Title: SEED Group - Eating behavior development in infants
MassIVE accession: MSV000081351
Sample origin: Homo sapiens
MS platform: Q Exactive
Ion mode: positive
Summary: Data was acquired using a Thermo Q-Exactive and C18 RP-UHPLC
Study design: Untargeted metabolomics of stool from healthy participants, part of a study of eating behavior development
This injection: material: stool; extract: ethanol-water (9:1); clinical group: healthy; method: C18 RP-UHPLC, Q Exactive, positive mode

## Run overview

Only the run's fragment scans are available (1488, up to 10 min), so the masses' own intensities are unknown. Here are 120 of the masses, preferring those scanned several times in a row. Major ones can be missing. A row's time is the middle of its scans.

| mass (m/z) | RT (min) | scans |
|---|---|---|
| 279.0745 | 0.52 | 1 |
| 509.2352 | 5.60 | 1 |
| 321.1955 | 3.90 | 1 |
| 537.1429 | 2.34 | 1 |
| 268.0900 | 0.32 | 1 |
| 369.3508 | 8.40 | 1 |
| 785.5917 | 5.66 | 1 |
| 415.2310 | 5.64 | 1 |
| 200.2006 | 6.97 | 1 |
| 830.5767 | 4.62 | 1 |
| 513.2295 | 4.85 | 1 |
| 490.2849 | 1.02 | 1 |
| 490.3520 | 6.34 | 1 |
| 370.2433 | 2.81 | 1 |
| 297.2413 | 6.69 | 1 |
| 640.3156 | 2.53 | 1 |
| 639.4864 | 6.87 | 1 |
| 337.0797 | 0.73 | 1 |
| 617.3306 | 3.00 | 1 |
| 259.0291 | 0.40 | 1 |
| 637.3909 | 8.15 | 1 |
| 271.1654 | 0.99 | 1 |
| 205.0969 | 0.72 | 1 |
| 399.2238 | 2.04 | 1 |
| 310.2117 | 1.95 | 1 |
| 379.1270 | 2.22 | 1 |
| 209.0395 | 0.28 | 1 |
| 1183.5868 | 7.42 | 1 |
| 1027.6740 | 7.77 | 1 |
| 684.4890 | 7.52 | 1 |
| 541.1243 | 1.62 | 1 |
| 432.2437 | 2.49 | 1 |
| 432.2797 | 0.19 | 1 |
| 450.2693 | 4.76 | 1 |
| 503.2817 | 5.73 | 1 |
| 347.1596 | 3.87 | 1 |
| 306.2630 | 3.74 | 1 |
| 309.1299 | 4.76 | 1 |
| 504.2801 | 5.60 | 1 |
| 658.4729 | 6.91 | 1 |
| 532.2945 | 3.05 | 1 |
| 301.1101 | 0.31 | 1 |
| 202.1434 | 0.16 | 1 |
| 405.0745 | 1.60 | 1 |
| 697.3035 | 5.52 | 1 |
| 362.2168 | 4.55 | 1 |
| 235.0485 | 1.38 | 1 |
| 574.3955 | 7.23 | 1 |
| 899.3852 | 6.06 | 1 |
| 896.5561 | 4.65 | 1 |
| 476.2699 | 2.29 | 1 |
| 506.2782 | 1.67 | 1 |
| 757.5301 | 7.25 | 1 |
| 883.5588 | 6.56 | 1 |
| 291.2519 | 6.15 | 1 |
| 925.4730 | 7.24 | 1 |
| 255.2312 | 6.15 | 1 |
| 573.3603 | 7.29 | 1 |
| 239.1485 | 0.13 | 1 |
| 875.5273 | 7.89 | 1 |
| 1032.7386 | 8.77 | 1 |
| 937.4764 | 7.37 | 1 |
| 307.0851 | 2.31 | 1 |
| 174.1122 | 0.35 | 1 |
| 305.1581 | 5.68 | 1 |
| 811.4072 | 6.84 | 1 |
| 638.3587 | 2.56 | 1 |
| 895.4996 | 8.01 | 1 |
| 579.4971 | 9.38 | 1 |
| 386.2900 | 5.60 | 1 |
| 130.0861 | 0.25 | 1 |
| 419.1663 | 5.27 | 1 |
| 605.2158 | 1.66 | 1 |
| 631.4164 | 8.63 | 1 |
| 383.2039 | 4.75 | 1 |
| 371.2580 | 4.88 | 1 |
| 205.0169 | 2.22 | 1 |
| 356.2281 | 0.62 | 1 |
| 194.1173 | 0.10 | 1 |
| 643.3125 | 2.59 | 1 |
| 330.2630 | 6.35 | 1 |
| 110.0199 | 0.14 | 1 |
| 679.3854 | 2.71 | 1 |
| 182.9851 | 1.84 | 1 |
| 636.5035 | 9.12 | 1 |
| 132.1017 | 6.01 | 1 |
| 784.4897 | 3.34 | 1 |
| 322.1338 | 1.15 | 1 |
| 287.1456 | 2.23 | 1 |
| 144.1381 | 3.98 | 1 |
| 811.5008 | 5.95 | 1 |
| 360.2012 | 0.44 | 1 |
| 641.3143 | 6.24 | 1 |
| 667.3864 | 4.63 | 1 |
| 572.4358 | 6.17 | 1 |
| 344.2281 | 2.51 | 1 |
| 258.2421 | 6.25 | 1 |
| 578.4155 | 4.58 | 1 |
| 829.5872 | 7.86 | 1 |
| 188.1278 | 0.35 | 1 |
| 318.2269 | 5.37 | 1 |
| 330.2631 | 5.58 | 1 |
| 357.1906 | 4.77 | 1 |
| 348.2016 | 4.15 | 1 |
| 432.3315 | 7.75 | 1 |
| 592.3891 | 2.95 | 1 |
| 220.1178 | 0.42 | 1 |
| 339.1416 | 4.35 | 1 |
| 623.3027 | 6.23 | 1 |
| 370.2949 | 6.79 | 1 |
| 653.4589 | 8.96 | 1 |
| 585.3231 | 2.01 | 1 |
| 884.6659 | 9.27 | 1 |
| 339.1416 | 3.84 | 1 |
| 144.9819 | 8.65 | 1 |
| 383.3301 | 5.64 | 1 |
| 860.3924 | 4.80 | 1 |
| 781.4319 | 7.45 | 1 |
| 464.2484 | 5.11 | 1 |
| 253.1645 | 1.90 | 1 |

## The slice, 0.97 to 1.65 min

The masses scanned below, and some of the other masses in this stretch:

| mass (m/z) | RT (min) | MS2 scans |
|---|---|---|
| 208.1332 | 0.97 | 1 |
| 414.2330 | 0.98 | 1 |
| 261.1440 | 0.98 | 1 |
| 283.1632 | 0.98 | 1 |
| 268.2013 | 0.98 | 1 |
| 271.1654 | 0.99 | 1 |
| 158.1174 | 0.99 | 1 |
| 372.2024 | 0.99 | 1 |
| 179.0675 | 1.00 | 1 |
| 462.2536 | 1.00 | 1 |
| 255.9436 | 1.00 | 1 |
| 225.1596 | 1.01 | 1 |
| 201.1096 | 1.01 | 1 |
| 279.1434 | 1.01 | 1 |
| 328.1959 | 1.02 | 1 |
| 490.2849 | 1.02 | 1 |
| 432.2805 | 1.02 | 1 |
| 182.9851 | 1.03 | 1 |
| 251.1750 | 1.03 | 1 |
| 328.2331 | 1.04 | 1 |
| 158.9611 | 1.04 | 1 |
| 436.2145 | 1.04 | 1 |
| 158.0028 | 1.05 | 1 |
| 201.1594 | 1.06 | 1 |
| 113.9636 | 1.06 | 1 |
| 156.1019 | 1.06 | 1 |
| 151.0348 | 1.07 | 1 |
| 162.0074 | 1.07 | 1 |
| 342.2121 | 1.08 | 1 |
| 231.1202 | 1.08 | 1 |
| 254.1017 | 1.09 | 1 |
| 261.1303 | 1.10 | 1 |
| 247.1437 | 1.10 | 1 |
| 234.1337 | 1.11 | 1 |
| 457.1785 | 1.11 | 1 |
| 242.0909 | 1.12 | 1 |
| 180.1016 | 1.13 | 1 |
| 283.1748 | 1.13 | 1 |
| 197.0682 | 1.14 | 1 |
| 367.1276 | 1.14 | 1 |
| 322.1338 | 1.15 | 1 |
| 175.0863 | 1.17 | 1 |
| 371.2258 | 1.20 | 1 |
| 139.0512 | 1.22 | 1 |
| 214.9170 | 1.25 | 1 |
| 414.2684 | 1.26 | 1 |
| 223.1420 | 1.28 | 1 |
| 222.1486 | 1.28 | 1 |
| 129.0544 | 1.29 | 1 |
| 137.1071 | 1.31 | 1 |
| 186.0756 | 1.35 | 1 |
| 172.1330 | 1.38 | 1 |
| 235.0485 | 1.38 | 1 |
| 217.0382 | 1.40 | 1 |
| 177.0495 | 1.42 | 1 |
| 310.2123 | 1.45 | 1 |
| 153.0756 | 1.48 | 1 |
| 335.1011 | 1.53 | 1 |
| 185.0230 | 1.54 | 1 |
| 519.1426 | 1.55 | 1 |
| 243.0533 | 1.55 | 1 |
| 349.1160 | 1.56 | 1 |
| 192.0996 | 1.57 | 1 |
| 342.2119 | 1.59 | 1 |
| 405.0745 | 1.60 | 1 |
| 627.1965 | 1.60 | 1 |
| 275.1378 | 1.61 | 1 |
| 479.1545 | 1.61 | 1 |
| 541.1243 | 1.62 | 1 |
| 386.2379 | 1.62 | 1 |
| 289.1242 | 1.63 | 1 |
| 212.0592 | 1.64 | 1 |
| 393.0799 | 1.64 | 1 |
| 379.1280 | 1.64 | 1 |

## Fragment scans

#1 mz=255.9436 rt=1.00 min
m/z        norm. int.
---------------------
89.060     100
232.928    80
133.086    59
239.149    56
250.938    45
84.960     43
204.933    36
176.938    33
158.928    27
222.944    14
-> Likely inorganic or metal-containing ion.

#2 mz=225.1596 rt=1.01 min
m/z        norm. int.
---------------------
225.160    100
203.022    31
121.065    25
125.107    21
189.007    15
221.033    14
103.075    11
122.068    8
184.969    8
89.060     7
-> The ion is C12H21N2O2+. Another ion of the same compound would help confirm this.

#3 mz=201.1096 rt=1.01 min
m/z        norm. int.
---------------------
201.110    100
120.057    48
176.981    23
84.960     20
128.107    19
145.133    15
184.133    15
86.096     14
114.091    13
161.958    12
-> Small ions: 128.107 C7H14NO+.

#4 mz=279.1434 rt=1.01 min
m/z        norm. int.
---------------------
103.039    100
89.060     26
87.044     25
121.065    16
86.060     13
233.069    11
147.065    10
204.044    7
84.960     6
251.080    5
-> Ion formula probably C12H23O7+.
Annotated peaks:
- m/z 147.065 C6H11O4+
- m/z 121.065 C8H9O+
- m/z 103.039 C4H7O3+
- m/z 89.060 C4H9O2+
- m/z 87.044 C4H7O2+
Ranked candidates for C12H22O7 [M+H]+:
- 0.36 1,4,7,10,13,16-hexaoxacyclooctadecan-2-one, O=C1COCCOCCOCCOCCOCCO1
- 0.03 C1=COCCOCCOOCCOCCOCCO1 (in silico)
- 0.61 other

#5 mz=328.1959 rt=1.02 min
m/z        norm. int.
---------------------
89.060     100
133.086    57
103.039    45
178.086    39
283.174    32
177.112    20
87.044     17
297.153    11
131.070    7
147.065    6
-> Ion formula probably C13H30NO8+.
Annotated peaks:
- m/z 297.153 C12H25O8+ (CH5N lost)
- m/z 283.174 C12H27O7+ (CH3NO lost)
- m/z 178.086 C10H12NO2+
- m/z 177.112 C8H17O4+
- m/z 147.065 C6H11O4+
- m/z 131.070 C6H11O3+
- m/z 103.039 C4H7O3+
- m/z 89.060 C4H9O2+
- m/z 87.044 C4H7O2+

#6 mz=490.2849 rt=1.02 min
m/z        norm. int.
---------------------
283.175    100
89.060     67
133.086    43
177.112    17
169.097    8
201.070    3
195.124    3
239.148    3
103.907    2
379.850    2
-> Ion formula probably C20H44NO12+. The call may need more than this one scan.
Annotated peaks:
- m/z 283.175 C12H27O7+
- m/z 177.112 C8H17O4+
- m/z 89.060 C4H9O2+

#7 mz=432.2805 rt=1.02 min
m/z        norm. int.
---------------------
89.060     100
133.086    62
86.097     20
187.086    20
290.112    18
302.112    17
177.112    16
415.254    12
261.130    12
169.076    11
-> The ion is C18H42NO10+.
Annotated peaks:
- m/z 415.254 C18H39O10+ (NH3 lost)
- m/z 177.112 C8H17O4+
- m/z 89.060 C4H9O2+

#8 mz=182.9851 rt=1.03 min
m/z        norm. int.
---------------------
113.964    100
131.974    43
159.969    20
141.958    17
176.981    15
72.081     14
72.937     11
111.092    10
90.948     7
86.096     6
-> Likely inorganic or metal-containing ion.

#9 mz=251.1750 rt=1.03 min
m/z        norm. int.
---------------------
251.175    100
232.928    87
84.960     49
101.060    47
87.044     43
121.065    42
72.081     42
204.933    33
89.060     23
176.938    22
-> Ion formula probably C14H23N2O2+. Another ion of the same compound would help confirm this.
Annotated peaks:
- m/z 251.175 C14H23N2O2+ (precursor)
- m/z 121.065 C8H9O+
- m/z 101.060 C5H9O2+
- m/z 87.044 C4H7O2+
- m/z 72.081 C4H10N+

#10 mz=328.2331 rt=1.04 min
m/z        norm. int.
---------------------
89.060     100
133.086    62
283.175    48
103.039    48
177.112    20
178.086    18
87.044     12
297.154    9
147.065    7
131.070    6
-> C14H34NO7+; most likely C14H30O7 as [M+NH4]+. No structure assigned. Likely class: Organooxygen compounds.
Annotated peaks:
- m/z 283.175 C12H27O7+ (C2H7N lost)
- m/z 177.112 C8H17O4+
- m/z 147.065 C6H11O4+
- m/z 131.070 C6H11O3+
- m/z 103.039 C4H7O3+
- m/z 89.060 C4H9O2+
- m/z 87.044 C4H7O2+
Ranked candidates for C14H30O7 [M+NH4]+:
- 0.38 CCOCCOCCOCCOCCOCCOCCO
- 0.04 CCC(O)COCCOCCOCCOCCOCCO
- 0.58 other

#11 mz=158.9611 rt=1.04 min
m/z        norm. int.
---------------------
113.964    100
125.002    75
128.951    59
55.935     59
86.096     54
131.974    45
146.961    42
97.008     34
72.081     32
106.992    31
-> Likely inorganic or metal-containing ion.

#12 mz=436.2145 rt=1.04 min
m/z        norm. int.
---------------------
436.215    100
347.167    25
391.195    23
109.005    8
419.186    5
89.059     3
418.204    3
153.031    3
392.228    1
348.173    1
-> Ion formula probably C17H35NNaO10+.
Annotated peaks:
- m/z 436.215 C17H35NNaO10+ (precursor)
- m/z 418.204 C17H33NNaO9+ (H2O lost)
- m/z 391.195 C16H32NaO9+ (CH3NO lost)
- m/z 347.167 C14H28NaO8+ (C3H7NO2 lost)
- m/z 89.059 C4H9O2+

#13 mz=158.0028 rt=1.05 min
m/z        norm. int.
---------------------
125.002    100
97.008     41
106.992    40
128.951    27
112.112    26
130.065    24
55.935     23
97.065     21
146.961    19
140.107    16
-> Unassigned.

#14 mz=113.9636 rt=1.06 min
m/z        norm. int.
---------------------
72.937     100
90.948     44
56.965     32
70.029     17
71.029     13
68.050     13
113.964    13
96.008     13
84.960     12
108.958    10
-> Reads as iron adduct ion (FeC2H4NO+).

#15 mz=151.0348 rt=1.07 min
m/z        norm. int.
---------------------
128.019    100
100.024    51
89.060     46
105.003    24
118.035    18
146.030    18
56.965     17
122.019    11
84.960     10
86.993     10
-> Reads as magnesium adduct ion (MgC5H7N2O2+).

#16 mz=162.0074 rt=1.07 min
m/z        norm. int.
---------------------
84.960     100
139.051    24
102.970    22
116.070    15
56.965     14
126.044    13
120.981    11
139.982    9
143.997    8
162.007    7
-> Likely metal adduct ion.

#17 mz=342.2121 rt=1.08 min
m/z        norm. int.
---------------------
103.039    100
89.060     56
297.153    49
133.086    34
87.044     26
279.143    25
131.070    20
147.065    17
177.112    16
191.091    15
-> [M+NH4]+ of C14H28O8; a weak lead is CCOC(=O)COCCOCCOCCOCCOCCO or something close to it.
Annotated peaks:
- m/z 297.153 C12H25O8+ (C2H7N lost)
- m/z 279.143 C12H23O7+
- m/z 177.112 C8H17O4+
- m/z 147.065 C6H11O4+
- m/z 131.070 C6H11O3+
- m/z 103.039 C4H7O3+
- m/z 89.060 C4H9O2+
- m/z 87.044 C4H7O2+
Ranked candidates for C14H28O8 [M+NH4]+:
- 0.42 CCOC(=O)COCCOCCOCCOCCOCCO
- 0.58 other

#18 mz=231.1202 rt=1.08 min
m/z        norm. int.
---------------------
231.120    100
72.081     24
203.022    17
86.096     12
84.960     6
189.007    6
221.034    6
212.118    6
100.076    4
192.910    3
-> Small ions: 100.076 C5H10NO+, 86.096 C5H12N+, 72.081 C4H10N+.

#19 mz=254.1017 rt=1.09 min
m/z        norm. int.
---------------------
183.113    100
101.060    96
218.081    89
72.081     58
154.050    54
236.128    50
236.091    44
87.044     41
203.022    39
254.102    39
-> Ion formula probably C12H16NO5+.
Annotated peaks:
- m/z 254.102 C12H16NO5+ (precursor)
- m/z 236.091 C12H14NO4+ (H2O lost)
- m/z 218.081 C12H12NO3+ (2 H2O lost)
- m/z 154.050 C7H8NO3+
- m/z 101.060 C5H9O2+
- m/z 87.044 C4H7O2+
- m/z 72.081 C4H10N+

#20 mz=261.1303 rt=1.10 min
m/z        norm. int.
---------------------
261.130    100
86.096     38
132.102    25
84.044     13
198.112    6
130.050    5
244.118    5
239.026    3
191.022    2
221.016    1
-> Small ions: 132.102 C6H14NO2+, 86.096 C5H12N+, 84.044 C4H6NO+.

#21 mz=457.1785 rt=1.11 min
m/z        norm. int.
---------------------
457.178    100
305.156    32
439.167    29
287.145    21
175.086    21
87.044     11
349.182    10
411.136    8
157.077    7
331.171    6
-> Ion formula probably C18H30N2NaO10+. Another ion of the same compound would help confirm this.
Annotated peaks:
- m/z 457.178 C18H30N2NaO10+ (precursor)
- m/z 439.167 C18H28N2NaO9+ (H2O lost)
- m/z 411.136 C16H24N2NaO9+ (C2H6O lost)
- m/z 331.171 C11H27N2O9+
- m/z 305.156 C12H26NaO7+
- m/z 175.086 C10H11N2O+
- m/z 157.077 C10H9N2+
- m/z 87.044 C4H7O2+

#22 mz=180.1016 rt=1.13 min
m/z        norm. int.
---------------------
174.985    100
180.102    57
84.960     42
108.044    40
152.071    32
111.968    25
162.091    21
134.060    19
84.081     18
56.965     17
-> C10H14NO2+; most likely C10H13NO2 as [M+H]+. No structure assigned.

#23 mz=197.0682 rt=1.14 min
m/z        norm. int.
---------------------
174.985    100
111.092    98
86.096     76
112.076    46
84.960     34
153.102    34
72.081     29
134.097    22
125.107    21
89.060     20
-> Ion formula probably C10H10N2NaO+. Another ion of the same compound would help confirm this. Some main peaks are unassigned, so the spectrum may be mixed.

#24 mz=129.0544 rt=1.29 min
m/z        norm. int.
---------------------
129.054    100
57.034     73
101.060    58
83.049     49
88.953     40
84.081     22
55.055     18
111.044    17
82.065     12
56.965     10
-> Precursor loses H2O to 111.044, CO to 101.060, CH2O2 to 83.049, C2H2O3 to 55.055. Small ions: 111.044 C6H7O2+, 101.060 C5H9O2+, 83.049 C5H7O+, 57.034 C3H5O+, 55.055 C4H7+.

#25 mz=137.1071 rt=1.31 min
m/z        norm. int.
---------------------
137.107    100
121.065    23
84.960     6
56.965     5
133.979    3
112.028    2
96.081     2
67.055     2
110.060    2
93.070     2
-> Ion formula probably C8H13N2+. Another ion of the same compound would help confirm this.

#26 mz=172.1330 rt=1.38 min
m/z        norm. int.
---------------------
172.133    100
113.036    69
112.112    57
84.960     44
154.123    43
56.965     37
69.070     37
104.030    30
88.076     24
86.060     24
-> C9H18NO2+; most likely C9H17NO2 as [M+H]+. No structure assigned.
Annotated peaks:
- m/z 172.133 C9H18NO2+ (precursor)
- m/z 154.123 C9H16NO+ (H2O lost)
- m/z 112.112 C7H14N+ (C2H4O2 lost)
- m/z 88.076 C4H10NO+ (C5H8O lost)
- m/z 86.060 C4H8NO+ (C5H10O lost)
- m/z 69.070 C5H9+

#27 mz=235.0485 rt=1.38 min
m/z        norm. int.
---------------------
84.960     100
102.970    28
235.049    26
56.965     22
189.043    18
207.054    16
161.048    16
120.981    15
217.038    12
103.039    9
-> Reads as calcium adduct ion (CaC7H15O6+).

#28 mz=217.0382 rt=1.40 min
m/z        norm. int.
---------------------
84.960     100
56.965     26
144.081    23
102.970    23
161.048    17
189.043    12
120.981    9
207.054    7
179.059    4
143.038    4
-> Reads as calcium adduct ion (CaC7H13O5+).

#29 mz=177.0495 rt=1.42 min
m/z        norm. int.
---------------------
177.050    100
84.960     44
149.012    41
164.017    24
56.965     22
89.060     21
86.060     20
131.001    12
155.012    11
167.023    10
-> Unassigned.

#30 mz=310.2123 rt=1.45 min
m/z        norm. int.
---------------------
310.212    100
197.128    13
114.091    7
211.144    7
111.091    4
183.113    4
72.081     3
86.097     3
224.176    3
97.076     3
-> Ranked ion formulas (unconfirmed): C16H28N3O3+ 0.62. If C16H28N3O3+: assigned ions: 224.176 C12H22N3O+, 211.144 C11H19N2O2+, 197.128 C10H17N2O2+, 183.113 C9H15N2O2+, 114.091 C6H12NO+, 111.091 C6H11N2+, 97.076 C5H9N2+, 86.097 C5H12N+, 72.081 C4H10N+.

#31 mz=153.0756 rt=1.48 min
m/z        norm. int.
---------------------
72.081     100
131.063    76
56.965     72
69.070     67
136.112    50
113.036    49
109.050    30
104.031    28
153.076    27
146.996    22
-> Small ions: 109.050 C3H9O4+.

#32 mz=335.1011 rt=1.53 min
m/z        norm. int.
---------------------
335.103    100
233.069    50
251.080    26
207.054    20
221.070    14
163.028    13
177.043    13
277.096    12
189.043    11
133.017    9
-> Likely metal adduct ion.

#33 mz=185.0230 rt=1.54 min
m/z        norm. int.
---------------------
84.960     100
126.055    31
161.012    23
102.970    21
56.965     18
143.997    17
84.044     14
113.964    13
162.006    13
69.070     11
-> Reads as calcium adduct ion (CaC5H9N2O3+).

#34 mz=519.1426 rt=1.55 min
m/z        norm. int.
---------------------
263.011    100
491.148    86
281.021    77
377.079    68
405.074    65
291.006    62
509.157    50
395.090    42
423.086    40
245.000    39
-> Precursor loses CO to 491.148. Ranked ion formulas (unconfirmed): C24H27N2O9S+ 0.43.

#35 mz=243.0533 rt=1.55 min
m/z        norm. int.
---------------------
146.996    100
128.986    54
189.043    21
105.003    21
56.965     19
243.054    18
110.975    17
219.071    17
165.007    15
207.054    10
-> Precursor loses C6H6 to 165.007. Ranked ion formulas (unconfirmed): C8H11N4O3S+ 0.49.

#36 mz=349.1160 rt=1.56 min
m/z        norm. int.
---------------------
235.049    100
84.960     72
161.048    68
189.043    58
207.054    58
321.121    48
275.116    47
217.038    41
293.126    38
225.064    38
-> Reads as calcium adduct ion (CaC13H25O8+).

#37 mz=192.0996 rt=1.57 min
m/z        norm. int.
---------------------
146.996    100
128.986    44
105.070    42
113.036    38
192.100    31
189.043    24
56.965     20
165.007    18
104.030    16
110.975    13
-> Ion formula probably C9H15NNaO2+. Another ion of the same compound would help confirm this. Some main peaks are unassigned, so the spectrum may be mixed.

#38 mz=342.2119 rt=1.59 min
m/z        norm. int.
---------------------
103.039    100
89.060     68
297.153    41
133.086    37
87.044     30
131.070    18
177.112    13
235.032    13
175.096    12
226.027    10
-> [M+NH4]+ of C14H28O8; a weak lead is CCOC(=O)COCCOCCOCCOCCOCCO or something close to it.
Annotated peaks:
- m/z 297.153 C12H25O8+ (C2H7N lost)
- m/z 177.112 C8H17O4+
- m/z 175.096 C8H15O4+
- m/z 131.070 C6H11O3+
- m/z 103.039 C4H7O3+
- m/z 89.060 C4H9O2+
- m/z 87.044 C4H7O2+
Ranked candidates for C14H28O8 [M+NH4]+:
- 0.42 CCOC(=O)COCCOCCOCCOCCOCCO
- 0.58 other

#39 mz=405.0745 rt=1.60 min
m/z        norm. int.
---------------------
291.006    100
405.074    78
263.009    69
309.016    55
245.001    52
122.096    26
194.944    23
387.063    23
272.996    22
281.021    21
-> Precursor loses H2O to 387.063. Ranked ion formulas (unconfirmed): C18H17N2O7S+ 0.88. If right, neutral C18H16N2O7S, [M+H]+. If C18H17N2O7S+: fragment formulas: 387.063 C18H15N2O6S+, 309.016 C12H9N2O6S+, 291.006 C12H7N2O5S+, 281.021 C11H9N2O5S+, 122.096 C8H12N+.

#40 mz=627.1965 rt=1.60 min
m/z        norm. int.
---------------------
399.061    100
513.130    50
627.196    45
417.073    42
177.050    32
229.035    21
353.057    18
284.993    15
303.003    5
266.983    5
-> Formula only (level 4): C32H32F2N2O7S, [M+H]+.

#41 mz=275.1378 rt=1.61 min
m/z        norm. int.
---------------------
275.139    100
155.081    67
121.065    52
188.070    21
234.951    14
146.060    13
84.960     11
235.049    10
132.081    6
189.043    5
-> C15H19N2O3+; most likely C15H18N2O3 as [M+H]+. No structure assigned. This scan alone may not settle the call.
Annotated peaks:
- m/z 275.139 C15H19N2O3+ (precursor)
- m/z 188.070 C11H10NO2+ (C4H9NO lost)
- m/z 155.081 C7H11N2O2+
- m/z 146.060 C9H8NO+
- m/z 132.081 C9H10N+
- m/z 121.065 C8H9O+

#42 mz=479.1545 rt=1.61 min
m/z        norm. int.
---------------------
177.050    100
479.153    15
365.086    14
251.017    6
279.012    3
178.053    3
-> Unassigned.

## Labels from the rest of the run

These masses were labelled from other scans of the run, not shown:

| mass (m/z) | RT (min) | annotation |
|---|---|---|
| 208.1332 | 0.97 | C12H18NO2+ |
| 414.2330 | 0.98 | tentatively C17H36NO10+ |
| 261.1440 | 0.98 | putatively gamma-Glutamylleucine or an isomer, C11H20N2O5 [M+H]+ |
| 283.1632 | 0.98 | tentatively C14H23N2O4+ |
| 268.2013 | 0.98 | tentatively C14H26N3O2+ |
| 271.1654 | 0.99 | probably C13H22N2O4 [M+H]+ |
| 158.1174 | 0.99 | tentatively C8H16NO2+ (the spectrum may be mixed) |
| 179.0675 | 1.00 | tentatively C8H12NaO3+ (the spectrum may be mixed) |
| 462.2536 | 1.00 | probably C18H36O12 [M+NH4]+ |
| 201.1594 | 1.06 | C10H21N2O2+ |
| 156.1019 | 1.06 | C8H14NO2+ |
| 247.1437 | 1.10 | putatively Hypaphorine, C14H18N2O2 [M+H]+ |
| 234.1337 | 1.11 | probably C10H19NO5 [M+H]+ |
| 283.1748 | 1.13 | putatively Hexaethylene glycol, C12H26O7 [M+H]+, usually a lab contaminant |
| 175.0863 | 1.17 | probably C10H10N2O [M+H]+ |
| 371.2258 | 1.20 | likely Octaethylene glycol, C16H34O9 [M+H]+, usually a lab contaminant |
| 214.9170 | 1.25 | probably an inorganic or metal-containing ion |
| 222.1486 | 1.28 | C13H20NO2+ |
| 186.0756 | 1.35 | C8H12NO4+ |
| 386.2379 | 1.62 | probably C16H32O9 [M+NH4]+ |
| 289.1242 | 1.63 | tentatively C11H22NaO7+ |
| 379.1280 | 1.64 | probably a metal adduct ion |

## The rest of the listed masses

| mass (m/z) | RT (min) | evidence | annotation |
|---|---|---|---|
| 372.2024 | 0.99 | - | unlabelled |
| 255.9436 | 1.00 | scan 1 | probably an inorganic or metal-containing ion |
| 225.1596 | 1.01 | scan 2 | probably C12H21N2O2+ |
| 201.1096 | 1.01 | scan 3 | unlabelled |
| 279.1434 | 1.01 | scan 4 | tentatively C12H23O7+ |
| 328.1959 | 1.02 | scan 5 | tentatively C13H30NO8+ |
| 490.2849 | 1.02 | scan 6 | tentatively C20H44NO12+ |
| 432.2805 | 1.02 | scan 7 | C18H42NO10+ |
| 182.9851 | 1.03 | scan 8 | probably an inorganic or metal-containing ion |
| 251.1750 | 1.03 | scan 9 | tentatively C14H23N2O2+ |
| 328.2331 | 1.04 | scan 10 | probably C14H30O7 [M+NH4]+ |
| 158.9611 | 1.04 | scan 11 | probably an inorganic or metal-containing ion |
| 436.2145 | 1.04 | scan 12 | tentatively C17H35NNaO10+ |
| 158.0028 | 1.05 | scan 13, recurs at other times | unlabelled (perhaps background, or a peak's tail) |
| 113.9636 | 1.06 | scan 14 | probably an iron adduct ion |
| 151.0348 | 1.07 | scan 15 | probably a magnesium adduct ion |
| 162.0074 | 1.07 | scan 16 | probably a metal adduct ion |
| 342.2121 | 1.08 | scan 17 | tentatively CCOC(=O)COCCOCCOCCOCCOCCO or an isomer, C14H28O8 [M+NH4]+, usually a lab contaminant |
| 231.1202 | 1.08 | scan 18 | unlabelled |
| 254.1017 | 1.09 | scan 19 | tentatively C12H16NO5+ |
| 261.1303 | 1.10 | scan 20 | unlabelled |
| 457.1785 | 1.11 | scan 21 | tentatively C18H30N2NaO10+ |
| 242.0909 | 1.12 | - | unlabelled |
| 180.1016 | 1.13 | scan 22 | probably C10H13NO2 [M+H]+ |
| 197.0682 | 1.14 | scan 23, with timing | probably [M+Na]+ of the molecule that gives 175.0863 (C10H10N2O) |
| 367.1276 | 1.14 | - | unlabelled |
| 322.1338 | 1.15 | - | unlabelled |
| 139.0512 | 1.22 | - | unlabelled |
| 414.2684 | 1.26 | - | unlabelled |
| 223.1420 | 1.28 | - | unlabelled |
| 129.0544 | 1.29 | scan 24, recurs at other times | unlabelled (perhaps background, or a peak's tail) |
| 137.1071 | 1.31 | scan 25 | tentatively C8H13N2+ |
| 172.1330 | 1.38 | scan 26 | probably C9H17NO2 [M+H]+ |
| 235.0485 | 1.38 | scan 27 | probably a calcium adduct ion |
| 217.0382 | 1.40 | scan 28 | probably a calcium adduct ion |
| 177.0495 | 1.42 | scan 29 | unlabelled |
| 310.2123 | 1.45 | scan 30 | unlabelled |
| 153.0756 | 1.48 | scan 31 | unlabelled |
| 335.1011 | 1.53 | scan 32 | probably a metal adduct ion |
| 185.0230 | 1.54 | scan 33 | probably a calcium adduct ion |
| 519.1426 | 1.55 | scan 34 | unlabelled |
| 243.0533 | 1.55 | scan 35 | unlabelled |
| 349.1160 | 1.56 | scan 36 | probably a calcium adduct ion |
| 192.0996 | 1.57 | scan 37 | tentatively C9H15NNaO2+ (the spectrum may be mixed) |
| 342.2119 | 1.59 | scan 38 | tentatively CCOC(=O)COCCOCCOCCOCCOCCO or an isomer, C14H28O8 [M+NH4]+, usually a lab contaminant |
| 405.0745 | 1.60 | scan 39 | unlabelled |
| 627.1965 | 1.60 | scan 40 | probably C32H32F2N2O7S [M+H]+ |
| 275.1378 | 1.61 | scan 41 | probably C15H18N2O3 [M+H]+ |
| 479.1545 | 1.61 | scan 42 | unlabelled |
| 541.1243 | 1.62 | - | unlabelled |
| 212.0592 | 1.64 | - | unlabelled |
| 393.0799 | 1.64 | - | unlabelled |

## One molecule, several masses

- At 1.17 min, 2 masses probably come from one molecule, C10H10N2O: 175.0863 [M+H]+ and 197.0682 [M+Na]+.